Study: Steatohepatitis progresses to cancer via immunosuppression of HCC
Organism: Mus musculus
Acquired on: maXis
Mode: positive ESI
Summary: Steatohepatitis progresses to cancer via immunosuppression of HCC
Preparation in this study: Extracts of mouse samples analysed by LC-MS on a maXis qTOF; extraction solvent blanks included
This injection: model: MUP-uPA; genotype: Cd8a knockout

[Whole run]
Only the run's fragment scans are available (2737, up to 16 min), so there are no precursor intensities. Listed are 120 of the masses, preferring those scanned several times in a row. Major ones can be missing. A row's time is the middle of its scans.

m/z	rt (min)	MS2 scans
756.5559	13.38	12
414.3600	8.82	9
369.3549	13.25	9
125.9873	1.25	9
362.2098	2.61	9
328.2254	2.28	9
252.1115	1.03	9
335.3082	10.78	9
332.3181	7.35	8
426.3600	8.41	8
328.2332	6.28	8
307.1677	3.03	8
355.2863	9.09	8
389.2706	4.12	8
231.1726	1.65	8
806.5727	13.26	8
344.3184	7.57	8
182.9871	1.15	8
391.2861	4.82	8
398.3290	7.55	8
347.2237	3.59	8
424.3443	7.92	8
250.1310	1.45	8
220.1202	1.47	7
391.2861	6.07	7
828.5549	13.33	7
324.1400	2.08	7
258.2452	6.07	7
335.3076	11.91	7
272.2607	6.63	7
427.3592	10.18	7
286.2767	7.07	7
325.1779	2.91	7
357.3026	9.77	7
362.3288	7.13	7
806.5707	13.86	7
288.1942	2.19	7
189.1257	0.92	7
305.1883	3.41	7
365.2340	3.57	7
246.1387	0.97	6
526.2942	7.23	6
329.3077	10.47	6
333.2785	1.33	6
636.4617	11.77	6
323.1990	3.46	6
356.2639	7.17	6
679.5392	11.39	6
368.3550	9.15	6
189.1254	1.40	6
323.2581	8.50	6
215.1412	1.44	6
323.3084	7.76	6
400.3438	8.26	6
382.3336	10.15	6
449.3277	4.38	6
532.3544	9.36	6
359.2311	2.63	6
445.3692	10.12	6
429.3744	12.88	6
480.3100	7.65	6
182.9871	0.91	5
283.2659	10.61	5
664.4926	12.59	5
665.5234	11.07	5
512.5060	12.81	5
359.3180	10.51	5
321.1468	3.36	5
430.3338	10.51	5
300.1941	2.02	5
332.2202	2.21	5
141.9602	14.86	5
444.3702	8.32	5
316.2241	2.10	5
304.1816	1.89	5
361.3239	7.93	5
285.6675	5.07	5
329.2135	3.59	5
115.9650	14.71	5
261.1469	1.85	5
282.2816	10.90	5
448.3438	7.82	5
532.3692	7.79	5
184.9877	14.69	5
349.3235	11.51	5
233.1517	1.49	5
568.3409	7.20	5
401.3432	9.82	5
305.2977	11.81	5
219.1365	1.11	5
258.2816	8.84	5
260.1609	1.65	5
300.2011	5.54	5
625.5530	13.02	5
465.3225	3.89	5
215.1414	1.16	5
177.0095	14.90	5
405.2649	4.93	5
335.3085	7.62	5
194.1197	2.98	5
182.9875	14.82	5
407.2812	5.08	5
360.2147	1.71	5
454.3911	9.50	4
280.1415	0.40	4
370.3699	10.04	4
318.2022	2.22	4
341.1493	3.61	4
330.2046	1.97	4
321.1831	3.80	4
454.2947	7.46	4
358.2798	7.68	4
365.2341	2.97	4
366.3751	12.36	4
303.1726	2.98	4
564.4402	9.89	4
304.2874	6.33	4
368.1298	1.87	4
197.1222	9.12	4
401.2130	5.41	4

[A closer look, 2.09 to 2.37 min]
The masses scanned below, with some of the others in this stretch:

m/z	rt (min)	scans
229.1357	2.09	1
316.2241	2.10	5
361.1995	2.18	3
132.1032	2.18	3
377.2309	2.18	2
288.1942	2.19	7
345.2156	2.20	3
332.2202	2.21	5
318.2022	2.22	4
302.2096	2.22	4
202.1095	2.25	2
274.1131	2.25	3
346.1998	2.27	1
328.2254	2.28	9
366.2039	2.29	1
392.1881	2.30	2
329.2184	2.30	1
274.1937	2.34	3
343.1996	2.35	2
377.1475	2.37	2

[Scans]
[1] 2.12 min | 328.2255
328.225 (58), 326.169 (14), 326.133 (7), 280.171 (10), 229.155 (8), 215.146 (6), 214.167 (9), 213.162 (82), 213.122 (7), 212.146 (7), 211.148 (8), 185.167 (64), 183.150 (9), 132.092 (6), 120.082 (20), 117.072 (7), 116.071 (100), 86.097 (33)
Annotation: C16H30N3O4+; most likely C16H29N3O4 as [M+H]+. No structure assigned. Class: Carboxylic acids and derivatives.
Peak formulas, by exact mass:
  328.225 precursor
  229.155 C11H21N2O3+ (C5H9NO lost)
  215.146 C15H19O+
  213.162 C11H21N2O2+
  212.146 C15H18N+
  211.148 C11H19N2O2+
  185.167 C10H21N2O+
  183.150 C10H19N2O+
  120.082 C8H10N+
  116.071 C5H10NO2+
  86.097 C5H12N+
Candidates for C16H29N3O4 [M+H]+, with the chance of each:
  29% Val-Leu-Pro, CC(C)CC(NC(=O)C(N)C(C)C)C(=O)N1CCCC1C(=O)O
  14% Val-Ile-Pro, CCC(C)C(NC(=O)C(N)C(C)C)C(=O)N1CCCC1C(=O)O
  6% Ile-Val-Pro, CCC(C)C(N)C(=O)NC(C(=O)N1CCCC1C(=O)O)C(C)C
  5% Leu-Val-Pro, CC(C)CC(N)C(=O)NC(C(=O)N1CCCC1C(=O)O)C(C)C
  46% not listed

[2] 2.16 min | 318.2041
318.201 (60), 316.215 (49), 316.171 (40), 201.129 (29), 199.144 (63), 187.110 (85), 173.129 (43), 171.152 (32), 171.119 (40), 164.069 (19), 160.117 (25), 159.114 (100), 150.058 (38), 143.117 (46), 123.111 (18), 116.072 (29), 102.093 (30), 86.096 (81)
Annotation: C14H28N3O5+; most likely C14H27N3O5 as [M+H]+. No structure assigned. This scan alone may not settle the call.
Peak formulas, by exact mass:
  318.201 precursor
  199.144 C10H19N2O2+
  187.110 C8H15N2O3+
  173.129 C8H17N2O2+
  171.152 C9H19N2O+
  171.119 C13H15+
  159.114 C7H15N2O2+
  150.058 C8H8NO2+
  143.117 C7H15N2O+
  116.072 C5H10NO2+
  102.093 C5H12NO+
  86.096 C5H12N+

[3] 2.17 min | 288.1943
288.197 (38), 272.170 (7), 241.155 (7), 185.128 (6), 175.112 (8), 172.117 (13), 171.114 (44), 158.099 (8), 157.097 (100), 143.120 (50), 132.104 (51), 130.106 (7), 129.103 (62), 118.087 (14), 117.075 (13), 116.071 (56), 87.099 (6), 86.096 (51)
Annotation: C13H26N3O4+; most likely C13H25N3O4 as [M+H]+. No structure assigned. This scan alone may not settle the call.
Peak formulas, by exact mass:
  288.197 precursor
  241.155 C12H21N2O3+ (CH5NO lost)
  185.128 C9H17N2O2+
  175.112 C12H15O+
  171.114 C8H15N2O2+
  157.097 C7H13N2O2+
  143.120 C7H15N2O+
  132.104 C6H14NO2+
  129.103 C6H13N2O+
  118.087 C5H12NO2+
  116.071 C5H10NO2+
  86.096 C5H12N+
Candidates for C13H25N3O4 [M+H]+, with the chance of each:
  10% Ile-Gly-Val, CCC(C)C(N)C(=O)NCC(=O)NC(C(=O)O)C(C)C
  6% Gly-Ile-Val, CCC(C)C(NC(=O)CN)C(=O)NC(C(=O)O)C(C)C
  4% Gly-Leu-Val, CC(C)CC(NC(=O)CN)C(=O)NC(C(=O)O)C(C)C
  4% Leu-Gly-Val, CC(C)CC(N)C(=O)NCC(=O)NC(C(=O)O)C(C)C
  76% not listed

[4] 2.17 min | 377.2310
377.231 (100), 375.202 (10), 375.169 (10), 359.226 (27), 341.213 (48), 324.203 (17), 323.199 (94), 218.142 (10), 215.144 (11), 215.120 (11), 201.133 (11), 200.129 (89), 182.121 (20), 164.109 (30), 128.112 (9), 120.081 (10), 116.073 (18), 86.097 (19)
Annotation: C17H33N2O7+; most likely C17H32N2O7 as [M+H]+. No structure assigned.
Peak formulas, by exact mass:
  377.231 precursor
  341.213 C17H29N2O5+ (2 H2O lost)
  323.199 C17H27N2O4+ (3 H2O lost)
  218.142 C10H20NO4+
  215.144 C15H19O+
  200.129 C10H18NO3+
  182.121 C10H16NO2+
  164.109 C10H14NO+
  120.081 C8H10N+
  116.073 C5H10NO2+
  86.097 C5H12N+

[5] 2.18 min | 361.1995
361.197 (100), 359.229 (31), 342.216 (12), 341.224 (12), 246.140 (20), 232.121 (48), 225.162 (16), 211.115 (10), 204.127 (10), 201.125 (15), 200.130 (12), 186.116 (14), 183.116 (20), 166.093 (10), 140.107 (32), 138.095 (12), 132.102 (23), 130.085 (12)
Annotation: Ion formula probably C16H29N2O7+. This scan alone may not settle the call.
Peak formulas, by exact mass:
  361.197 precursor
  232.121 C10H18NO5+
  225.162 C12H21N2O2+
  211.115 C15H15O+
  204.127 C9H18NO4+
  201.125 C9H17N2O3+
  200.130 C10H18NO3+
  183.116 C9H15N2O2+
  140.107 C8H14NO+
  132.102 C6H14NO2+

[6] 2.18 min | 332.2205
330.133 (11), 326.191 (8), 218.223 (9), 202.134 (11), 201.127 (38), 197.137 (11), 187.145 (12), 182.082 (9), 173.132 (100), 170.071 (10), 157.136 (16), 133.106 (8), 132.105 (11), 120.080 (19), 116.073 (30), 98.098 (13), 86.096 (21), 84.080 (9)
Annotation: C15H30N3O5+; most likely C15H29N3O5 as [M+H]+. No structure assigned. This scan alone may not settle the call.
Peak formulas, by exact mass:
  218.223 C11H28N3O+
  202.134 C12H16N3+
  187.145 C9H19N2O2+
  182.082 C9H12NO3+
  173.132 C13H17+
  170.071 C10H8N3+
  157.136 C8H17N2O+
  132.105 C6H14NO2+
  116.073 C5H10NO2+
  98.098 C6H12N+
  86.096 C5H12N+
  84.080 C5H10N+
Candidates for C15H29N3O5 [M+H]+, with the chance of each:
  10% Thr-Val-Leu, CC(C)CC(NC(=O)C(NC(=O)C(N)C(C)O)C(C)C)C(=O)O
  8% Ser-Ile-Ile, CCC(C)C(NC(=O)C(NC(=O)C(N)CO)C(C)CC)C(=O)O
  8% Ser-Ile-Leu, CCC(C)C(NC(=O)C(N)CO)C(=O)NC(CC(C)C)C(=O)O
  8% Ser-Leu-Leu, CC(C)CC(NC(=O)C(CC(C)C)NC(=O)C(N)CO)C(=O)O
  5% Ser-Leu-Ile, CCC(C)C(NC(=O)C(CC(C)C)NC(=O)C(N)CO)C(=O)O
  61% not listed

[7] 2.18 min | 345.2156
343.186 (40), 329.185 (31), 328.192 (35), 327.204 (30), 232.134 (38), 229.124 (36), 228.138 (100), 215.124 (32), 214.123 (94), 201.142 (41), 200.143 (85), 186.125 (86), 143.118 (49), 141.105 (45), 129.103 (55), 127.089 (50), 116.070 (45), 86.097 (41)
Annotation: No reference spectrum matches. Ranked ion formulas (unconfirmed): C15H29N4O5+, score 0.55; C20H29N2O3+, score 0.33. The first would be C15H28N4O5 as [M+H]+. Assuming C15H29N4O5+: assigned ions: 329.185 C14H25N4O5+, 328.192 C15H26N3O5+, 327.204 C15H27N4O4+, 232.134 C14H18NO2+, 228.138 C10H18N3O3+, 201.142 C13H17N2+, 186.125 C8H16N3O2+, 143.118 C7H15N2O+, 141.105 C7H13N2O+, 129.103 C6H13N2O+, 127.089 C6H11N2O+, 86.097 C5H12N+. Mass differences fit NH3 to 328.192, H2O to 327.204.

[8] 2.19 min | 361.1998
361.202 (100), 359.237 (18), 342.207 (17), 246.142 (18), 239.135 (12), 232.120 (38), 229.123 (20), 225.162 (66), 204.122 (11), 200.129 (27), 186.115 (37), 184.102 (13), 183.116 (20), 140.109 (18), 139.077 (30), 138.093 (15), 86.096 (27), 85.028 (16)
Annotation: Ion formula probably C16H29N2O7+. This scan alone may not settle the call.
Peak formulas, by exact mass:
  361.202 precursor
  232.120 C10H18NO5+
  225.162 C12H21N2O2+
  200.129 C10H18NO3+
  186.115 C9H16NO3+
  183.116 C9H15N2O2+
  140.109 C8H14NO+
  139.077 C8H11O2+
  138.093 C8H12NO+
  86.096 C5H12N+
  85.028 C4H5O2+

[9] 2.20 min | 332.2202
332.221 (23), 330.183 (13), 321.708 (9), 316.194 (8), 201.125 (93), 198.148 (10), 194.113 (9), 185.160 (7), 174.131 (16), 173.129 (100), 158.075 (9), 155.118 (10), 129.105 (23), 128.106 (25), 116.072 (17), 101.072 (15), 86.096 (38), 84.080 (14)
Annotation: C15H30N3O5+; most likely C15H29N3O5 as [M+H]+. No structure assigned. This scan alone may not settle the call.
Peak formulas, by exact mass:
  332.221 precursor
  201.125 C9H17N2O3+
  194.113 C6H16N3O4+
  173.129 C8H17N2O2+
  155.118 C8H15N2O+
  116.072 C5H10NO2+
  101.072 C4H9N2O+
  86.096 C5H12N+
  84.080 C5H10N+
Candidates for C15H29N3O5 [M+H]+, with the chance of each:
  10% Thr-Val-Leu, CC(C)CC(NC(=O)C(NC(=O)C(N)C(C)O)C(C)C)C(=O)O
  8% Ser-Ile-Ile, CCC(C)C(NC(=O)C(NC(=O)C(N)CO)C(C)CC)C(=O)O
  8% Ser-Ile-Leu, CCC(C)C(NC(=O)C(N)CO)C(=O)NC(CC(C)C)C(=O)O
  8% Ser-Leu-Leu, CC(C)CC(NC(=O)C(CC(C)C)NC(=O)C(N)CO)C(=O)O
  5% Ser-Leu-Ile, CCC(C)C(NC(=O)C(CC(C)C)NC(=O)C(N)CO)C(=O)O
  61% not listed

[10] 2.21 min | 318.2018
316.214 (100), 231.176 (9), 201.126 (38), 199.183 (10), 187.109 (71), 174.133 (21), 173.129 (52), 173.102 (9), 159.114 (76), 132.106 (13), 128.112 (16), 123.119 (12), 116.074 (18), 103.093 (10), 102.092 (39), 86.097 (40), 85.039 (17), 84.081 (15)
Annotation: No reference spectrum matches. Formula: undetermined. By mass alone: 123.119 C9H15+, 86.097 C5H12N+, 85.039 C3H5N2O+, 84.081 C5H10N+.

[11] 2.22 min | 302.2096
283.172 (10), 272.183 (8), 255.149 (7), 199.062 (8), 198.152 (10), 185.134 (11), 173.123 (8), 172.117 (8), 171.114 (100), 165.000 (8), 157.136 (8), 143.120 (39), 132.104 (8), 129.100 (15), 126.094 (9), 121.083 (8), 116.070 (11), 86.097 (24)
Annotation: C14H28N3O4+; most likely C14H27N3O4 as [M+H]+. No structure assigned. This scan alone may not settle the call.
Peak formulas, by exact mass:
  198.152 C11H20NO2+
  171.114 C8H15N2O2+
  157.136 C8H17N2O+
  143.120 C7H15N2O+
  132.104 C6H14NO2+
  126.094 C7H12NO+
  116.070 C5H10NO2+
  86.097 C5H12N+
Candidates for C14H27N3O4 [M+H]+, with the chance of each:
  16% Ala-Leu-Val, CC(C)CC(NC(=O)C(C)N)C(=O)NC(C(=O)O)C(C)C
  8% Ala-Ile-Val, CCC(C)C(NC(=O)C(C)N)C(=O)NC(C(=O)O)C(C)C
  3% Ala-Val-Leu, CC(C)CC(NC(=O)C(NC(=O)C(C)N)C(C)C)C(=O)O
  73% not listed

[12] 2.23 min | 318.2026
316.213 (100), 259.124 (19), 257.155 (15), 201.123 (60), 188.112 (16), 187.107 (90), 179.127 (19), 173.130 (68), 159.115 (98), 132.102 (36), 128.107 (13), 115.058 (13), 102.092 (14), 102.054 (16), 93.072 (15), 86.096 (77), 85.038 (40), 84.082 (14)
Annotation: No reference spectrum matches. Formula: undetermined. By mass alone: 102.054 C4H8NO2+, 93.072 C7H9+, 86.096 C5H12N+, 84.082 C5H10N+.

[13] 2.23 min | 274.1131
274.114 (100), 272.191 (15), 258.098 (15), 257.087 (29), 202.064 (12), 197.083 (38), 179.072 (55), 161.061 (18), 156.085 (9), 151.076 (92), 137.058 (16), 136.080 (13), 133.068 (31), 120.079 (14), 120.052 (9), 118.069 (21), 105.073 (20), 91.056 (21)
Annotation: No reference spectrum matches. Ranked ion formulas (unconfirmed): C12H20NO4S+, score 0.23. Mass differences fit NH3 to 257.087.

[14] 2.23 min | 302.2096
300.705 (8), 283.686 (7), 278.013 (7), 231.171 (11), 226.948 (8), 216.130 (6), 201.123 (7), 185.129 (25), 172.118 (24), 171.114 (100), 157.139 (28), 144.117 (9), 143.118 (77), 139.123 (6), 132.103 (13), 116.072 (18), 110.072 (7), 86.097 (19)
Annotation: Ion formula probably C14H28N3O4+.
Peak formulas, by exact mass:
  231.171 C11H23N2O3+ (C3H5NO lost)
  201.123 C9H17N2O3+
  185.129 C9H17N2O2+
  171.114 C8H15N2O2+
  143.118 C7H15N2O+
  139.123 C8H15N2+
  132.103 C6H14NO2+
  116.072 C5H10NO2+
  110.072 C5H8N3+
  86.097 C5H12N+
Candidates for C14H27N3O4 [M+H]+, with the chance of each:
  8% Gly-Leu-Leu, CC(C)CC(NC(=O)C(CC(C)C)NC(=O)CN)C(=O)O
  8% Ala-Val-Leu, CC(C)CC(NC(=O)C(NC(=O)C(C)N)C(C)C)C(=O)O
  7% Gly-Leu-Ile, CCC(C)C(NC(=O)C(CC(C)C)NC(=O)CN)C(=O)O
  7% Gly-Ile-Leu, CCC(C)C(NC(=O)CN)C(=O)NC(CC(C)C)C(=O)O
  6% Gly-Ile-Ile, CCC(C)C(NC(=O)C(NC(=O)CN)C(C)CC)C(=O)O
  64% not listed

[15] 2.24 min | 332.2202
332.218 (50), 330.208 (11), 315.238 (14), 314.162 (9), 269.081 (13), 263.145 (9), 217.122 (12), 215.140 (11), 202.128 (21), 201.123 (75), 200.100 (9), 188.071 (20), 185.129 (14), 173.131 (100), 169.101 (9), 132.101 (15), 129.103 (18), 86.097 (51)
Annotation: Ion formula probably C15H30N3O5+.
Peak formulas, by exact mass:
  332.218 precursor
  215.140 C10H19N2O3+
  201.123 C9H17N2O3+
  185.129 C9H17N2O2+
  173.131 C8H17N2O2+
  169.101 C13H13+
  129.103 C6H13N2O+
  86.097 C5H12N+
Candidates for C15H29N3O5 [M+H]+, with the chance of each:
  19% Ser-Leu-Leu, CC(C)CC(NC(=O)C(CC(C)C)NC(=O)C(N)CO)C(=O)O
  9% Ser-Ile-Ile, CCC(C)C(NC(=O)C(NC(=O)C(N)CO)C(C)CC)C(=O)O
  7% Ser-Ile-Leu, CCC(C)C(NC(=O)C(N)CO)C(=O)NC(CC(C)C)C(=O)O
  5% Ser-Leu-Ile, CCC(C)C(NC(=O)C(CC(C)C)NC(=O)C(N)CO)C(=O)O
  4% Thr-Val-Leu, CC(C)CC(NC(=O)C(NC(=O)C(N)C(C)O)C(C)C)C(=O)O
  56% not listed

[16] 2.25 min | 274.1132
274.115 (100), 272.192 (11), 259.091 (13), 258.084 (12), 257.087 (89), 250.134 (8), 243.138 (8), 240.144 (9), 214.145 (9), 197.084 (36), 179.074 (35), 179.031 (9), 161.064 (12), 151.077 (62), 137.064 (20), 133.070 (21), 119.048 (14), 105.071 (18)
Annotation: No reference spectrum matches. Ranked ion formulas (unconfirmed): C12H20NO4S+, score 0.59. Assuming C12H20NO4S+: peaks explained: 258.084 C11H16NO4S+, 257.087 C12H17O4S+, 214.145 C11H20NO3+, 179.074 C7H15O3S+, 161.064 C7H13O2S+, 151.077 C9H11O2+, 137.064 C5H13O2S+, 133.070 C6H13OS+, 105.071 C8H9+. Mass differences fit NH3 to 257.087.

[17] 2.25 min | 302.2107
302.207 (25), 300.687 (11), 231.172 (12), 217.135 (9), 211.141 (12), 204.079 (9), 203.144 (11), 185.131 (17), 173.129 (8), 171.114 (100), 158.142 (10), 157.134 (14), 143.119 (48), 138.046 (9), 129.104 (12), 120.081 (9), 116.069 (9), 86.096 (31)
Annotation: C14H28N3O4+; most likely C14H27N3O4 as [M+H]+. No structure assigned. This scan alone may not settle the call.
Peak formulas, by exact mass:
  302.207 precursor
  231.172 C11H23N2O3+ (C3H5NO lost)
  217.135 C13H17N2O+
  185.131 C9H17N2O2+
  173.129 C8H17N2O2+
  171.114 C8H15N2O2+
  157.134 C8H17N2O+
  143.119 C7H15N2O+
  129.104 C6H13N2O+
  120.081 C8H10N+
  86.096 C5H12N+
Candidates for C14H27N3O4 [M+H]+, with the chance of each:
  15% Ala-Leu-Val, CC(C)CC(NC(=O)C(C)N)C(=O)NC(C(=O)O)C(C)C
  8% Ala-Ile-Val, CCC(C)C(NC(=O)C(C)N)C(=O)NC(C(=O)O)C(C)C
  3% Ala-Val-Leu, CC(C)CC(NC(=O)C(NC(=O)C(C)N)C(C)C)C(=O)O
  74% not listed

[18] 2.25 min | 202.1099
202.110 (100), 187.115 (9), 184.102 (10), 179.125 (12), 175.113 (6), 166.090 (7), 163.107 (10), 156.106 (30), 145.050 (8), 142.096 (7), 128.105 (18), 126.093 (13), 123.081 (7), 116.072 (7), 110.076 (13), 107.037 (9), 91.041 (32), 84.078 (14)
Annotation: Ion formula probably C9H16NO4+. This scan alone may not settle the call.

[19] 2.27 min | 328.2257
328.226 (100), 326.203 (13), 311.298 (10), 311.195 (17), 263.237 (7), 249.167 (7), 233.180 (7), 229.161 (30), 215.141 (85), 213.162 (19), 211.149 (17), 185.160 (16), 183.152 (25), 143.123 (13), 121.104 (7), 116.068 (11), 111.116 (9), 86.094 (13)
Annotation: C16H30N3O4+; most likely C16H29N3O4 as [M+H]+. No structure assigned.
Peak formulas, by exact mass:
  328.226 precursor
  311.195 C16H27N2O4+ (NH3 lost)
  215.141 C10H19N2O3+
  213.162 C11H21N2O2+
  183.152 C10H19N2O+
  121.104 C9H13+
  111.116 C8H15+

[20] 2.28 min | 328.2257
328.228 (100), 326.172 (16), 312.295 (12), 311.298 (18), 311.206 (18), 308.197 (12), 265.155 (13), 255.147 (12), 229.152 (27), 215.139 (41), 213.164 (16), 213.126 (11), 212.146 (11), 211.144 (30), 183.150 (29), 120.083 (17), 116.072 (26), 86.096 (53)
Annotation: C16H30N3O4+; most likely C16H29N3O4 as [M+H]+. No structure assigned. This scan alone may not settle the call.
Peak formulas, by exact mass:
  328.228 precursor
  265.155 C14H21N2O3+
  215.139 C10H19N2O3+
  213.126 C10H17N2O3+
  211.144 C11H19N2O2+
  183.150 C10H19N2O+
  120.083 C8H10N+
  116.072 C5H10NO2+
  86.096 C5H12N+
Candidates for C16H29N3O4 [M+H]+, with the chance of each:
  28% Ile-Pro-Val, CCC(C)C(N)C(=O)N1CCCC1C(=O)NC(C(=O)O)C(C)C
  4% Leu-Pro-Val, CC(C)CC(N)C(=O)N1CCCC1C(=O)NC(C(=O)O)C(C)C
  3% Ile-Val-Pro, CCC(C)C(N)C(=O)NC(C(=O)N1CCCC1C(=O)O)C(C)C
  65% not listed

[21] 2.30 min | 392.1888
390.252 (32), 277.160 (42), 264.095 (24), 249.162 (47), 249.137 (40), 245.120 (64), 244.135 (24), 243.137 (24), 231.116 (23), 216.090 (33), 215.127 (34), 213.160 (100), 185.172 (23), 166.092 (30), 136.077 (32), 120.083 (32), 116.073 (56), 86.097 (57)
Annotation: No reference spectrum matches. Formula: undetermined. By mass alone: 116.073 C5H10NO2+, 86.097 C5H12N+.

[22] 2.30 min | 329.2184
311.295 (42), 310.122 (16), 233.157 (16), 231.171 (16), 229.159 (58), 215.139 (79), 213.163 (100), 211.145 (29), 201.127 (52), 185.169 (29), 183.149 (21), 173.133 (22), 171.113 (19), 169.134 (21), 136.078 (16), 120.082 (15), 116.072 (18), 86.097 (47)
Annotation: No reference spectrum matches. Formula: undetermined. By mass alone: 116.072 C5H10NO2+, 86.097 C5H12N+.

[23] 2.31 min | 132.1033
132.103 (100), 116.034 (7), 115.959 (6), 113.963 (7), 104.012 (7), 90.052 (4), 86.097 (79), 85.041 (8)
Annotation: Tentatively Leucine, CC(C)CC(N)C(=O)O or a related isomer (C6H13NO2, [M+H]+). Class: Carboxylic acids and derivatives. This scan alone may not settle the call.
Peak formulas, by exact mass:
  132.103 precursor
  86.097 C5H12N+ (CH2O2 lost)

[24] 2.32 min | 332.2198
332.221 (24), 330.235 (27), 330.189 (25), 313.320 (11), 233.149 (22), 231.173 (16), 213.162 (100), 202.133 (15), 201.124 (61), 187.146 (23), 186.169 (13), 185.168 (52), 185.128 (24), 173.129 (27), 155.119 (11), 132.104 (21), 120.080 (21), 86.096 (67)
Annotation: C15H30N3O5+; most likely C15H29N3O5 as [M+H]+. No structure assigned. This scan alone may not settle the call.
Peak formulas, by exact mass:
  332.221 precursor
  233.149 C10H21N2O4+ (C5H9NO lost)
  231.173 C11H23N2O3+
  213.162 C11H21N2O2+
  201.124 C9H17N2O3+
  187.146 C9H19N2O2+
  185.168 C10H21N2O+
  185.128 C9H17N2O2+
  173.129 C8H17N2O2+
  155.119 C8H15N2O+
  132.104 C6H14NO2+
  86.096 C5H12N+

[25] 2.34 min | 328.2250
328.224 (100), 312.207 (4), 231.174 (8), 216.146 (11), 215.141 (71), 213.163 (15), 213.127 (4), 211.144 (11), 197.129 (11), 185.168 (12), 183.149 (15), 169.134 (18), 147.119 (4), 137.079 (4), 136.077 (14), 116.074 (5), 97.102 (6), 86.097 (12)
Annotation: Tentatively Ile-Pro-Val, CCC(C)C(N)C(=O)N1CCCC1C(=O)NC(C(=O)O)C(C)C or a related isomer (C16H29N3O4, [M+H]+).
Peak formulas, by exact mass:
  328.224 precursor
  215.141 C10H19N2O3+
  213.163 C11H21N2O2+
  211.144 C11H19N2O2+
  197.129 C10H17N2O2+
  185.168 C10H21N2O+
  183.149 C10H19N2O+
  169.134 C9H17N2O+
  147.119 C11H15+
  136.077 C8H10NO+
  97.102 C7H13+
  86.097 C5H12N+
Candidates for C16H29N3O4 [M+H]+, with the chance of each:
  14% Ile-Pro-Val, CCC(C)C(N)C(=O)N1CCCC1C(=O)NC(C(=O)O)C(C)C
  6% Leu-Pro-Val, CC(C)CC(N)C(=O)N1CCCC1C(=O)NC(C(=O)O)C(C)C
  3% Leu-Val-Pro, CC(C)CC(N)C(=O)NC(C(=O)N1CCCC1C(=O)O)C(C)C
  77% not listed

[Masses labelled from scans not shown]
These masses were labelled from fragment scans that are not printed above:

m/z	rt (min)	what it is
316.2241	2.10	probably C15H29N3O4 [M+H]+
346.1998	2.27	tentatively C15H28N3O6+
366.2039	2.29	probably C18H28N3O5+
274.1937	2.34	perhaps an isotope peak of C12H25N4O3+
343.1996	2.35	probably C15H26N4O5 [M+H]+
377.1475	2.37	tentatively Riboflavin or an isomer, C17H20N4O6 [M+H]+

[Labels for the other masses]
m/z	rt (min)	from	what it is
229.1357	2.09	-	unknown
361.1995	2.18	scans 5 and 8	tentatively C16H29N2O7+
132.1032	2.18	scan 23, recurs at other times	tentatively Leucine or an isomer, C6H13NO2 [M+H]+ (perhaps background, or a peak's tail)
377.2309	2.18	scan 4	probably C17H32N2O7 [M+H]+
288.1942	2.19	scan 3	probably C13H25N3O4 [M+H]+
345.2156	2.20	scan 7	unknown
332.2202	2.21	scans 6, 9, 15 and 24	probably C15H29N3O5 [M+H]+
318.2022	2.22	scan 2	probably C14H27N3O5 [M+H]+
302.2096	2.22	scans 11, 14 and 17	probably C14H27N3O4 [M+H]+
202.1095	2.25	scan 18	tentatively C9H16NO4+
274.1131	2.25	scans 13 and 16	unknown
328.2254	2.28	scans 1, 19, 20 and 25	tentatively Ile-Pro-Val or an isomer, C16H29N3O4 [M+H]+
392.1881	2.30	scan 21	unknown
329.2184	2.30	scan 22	unknown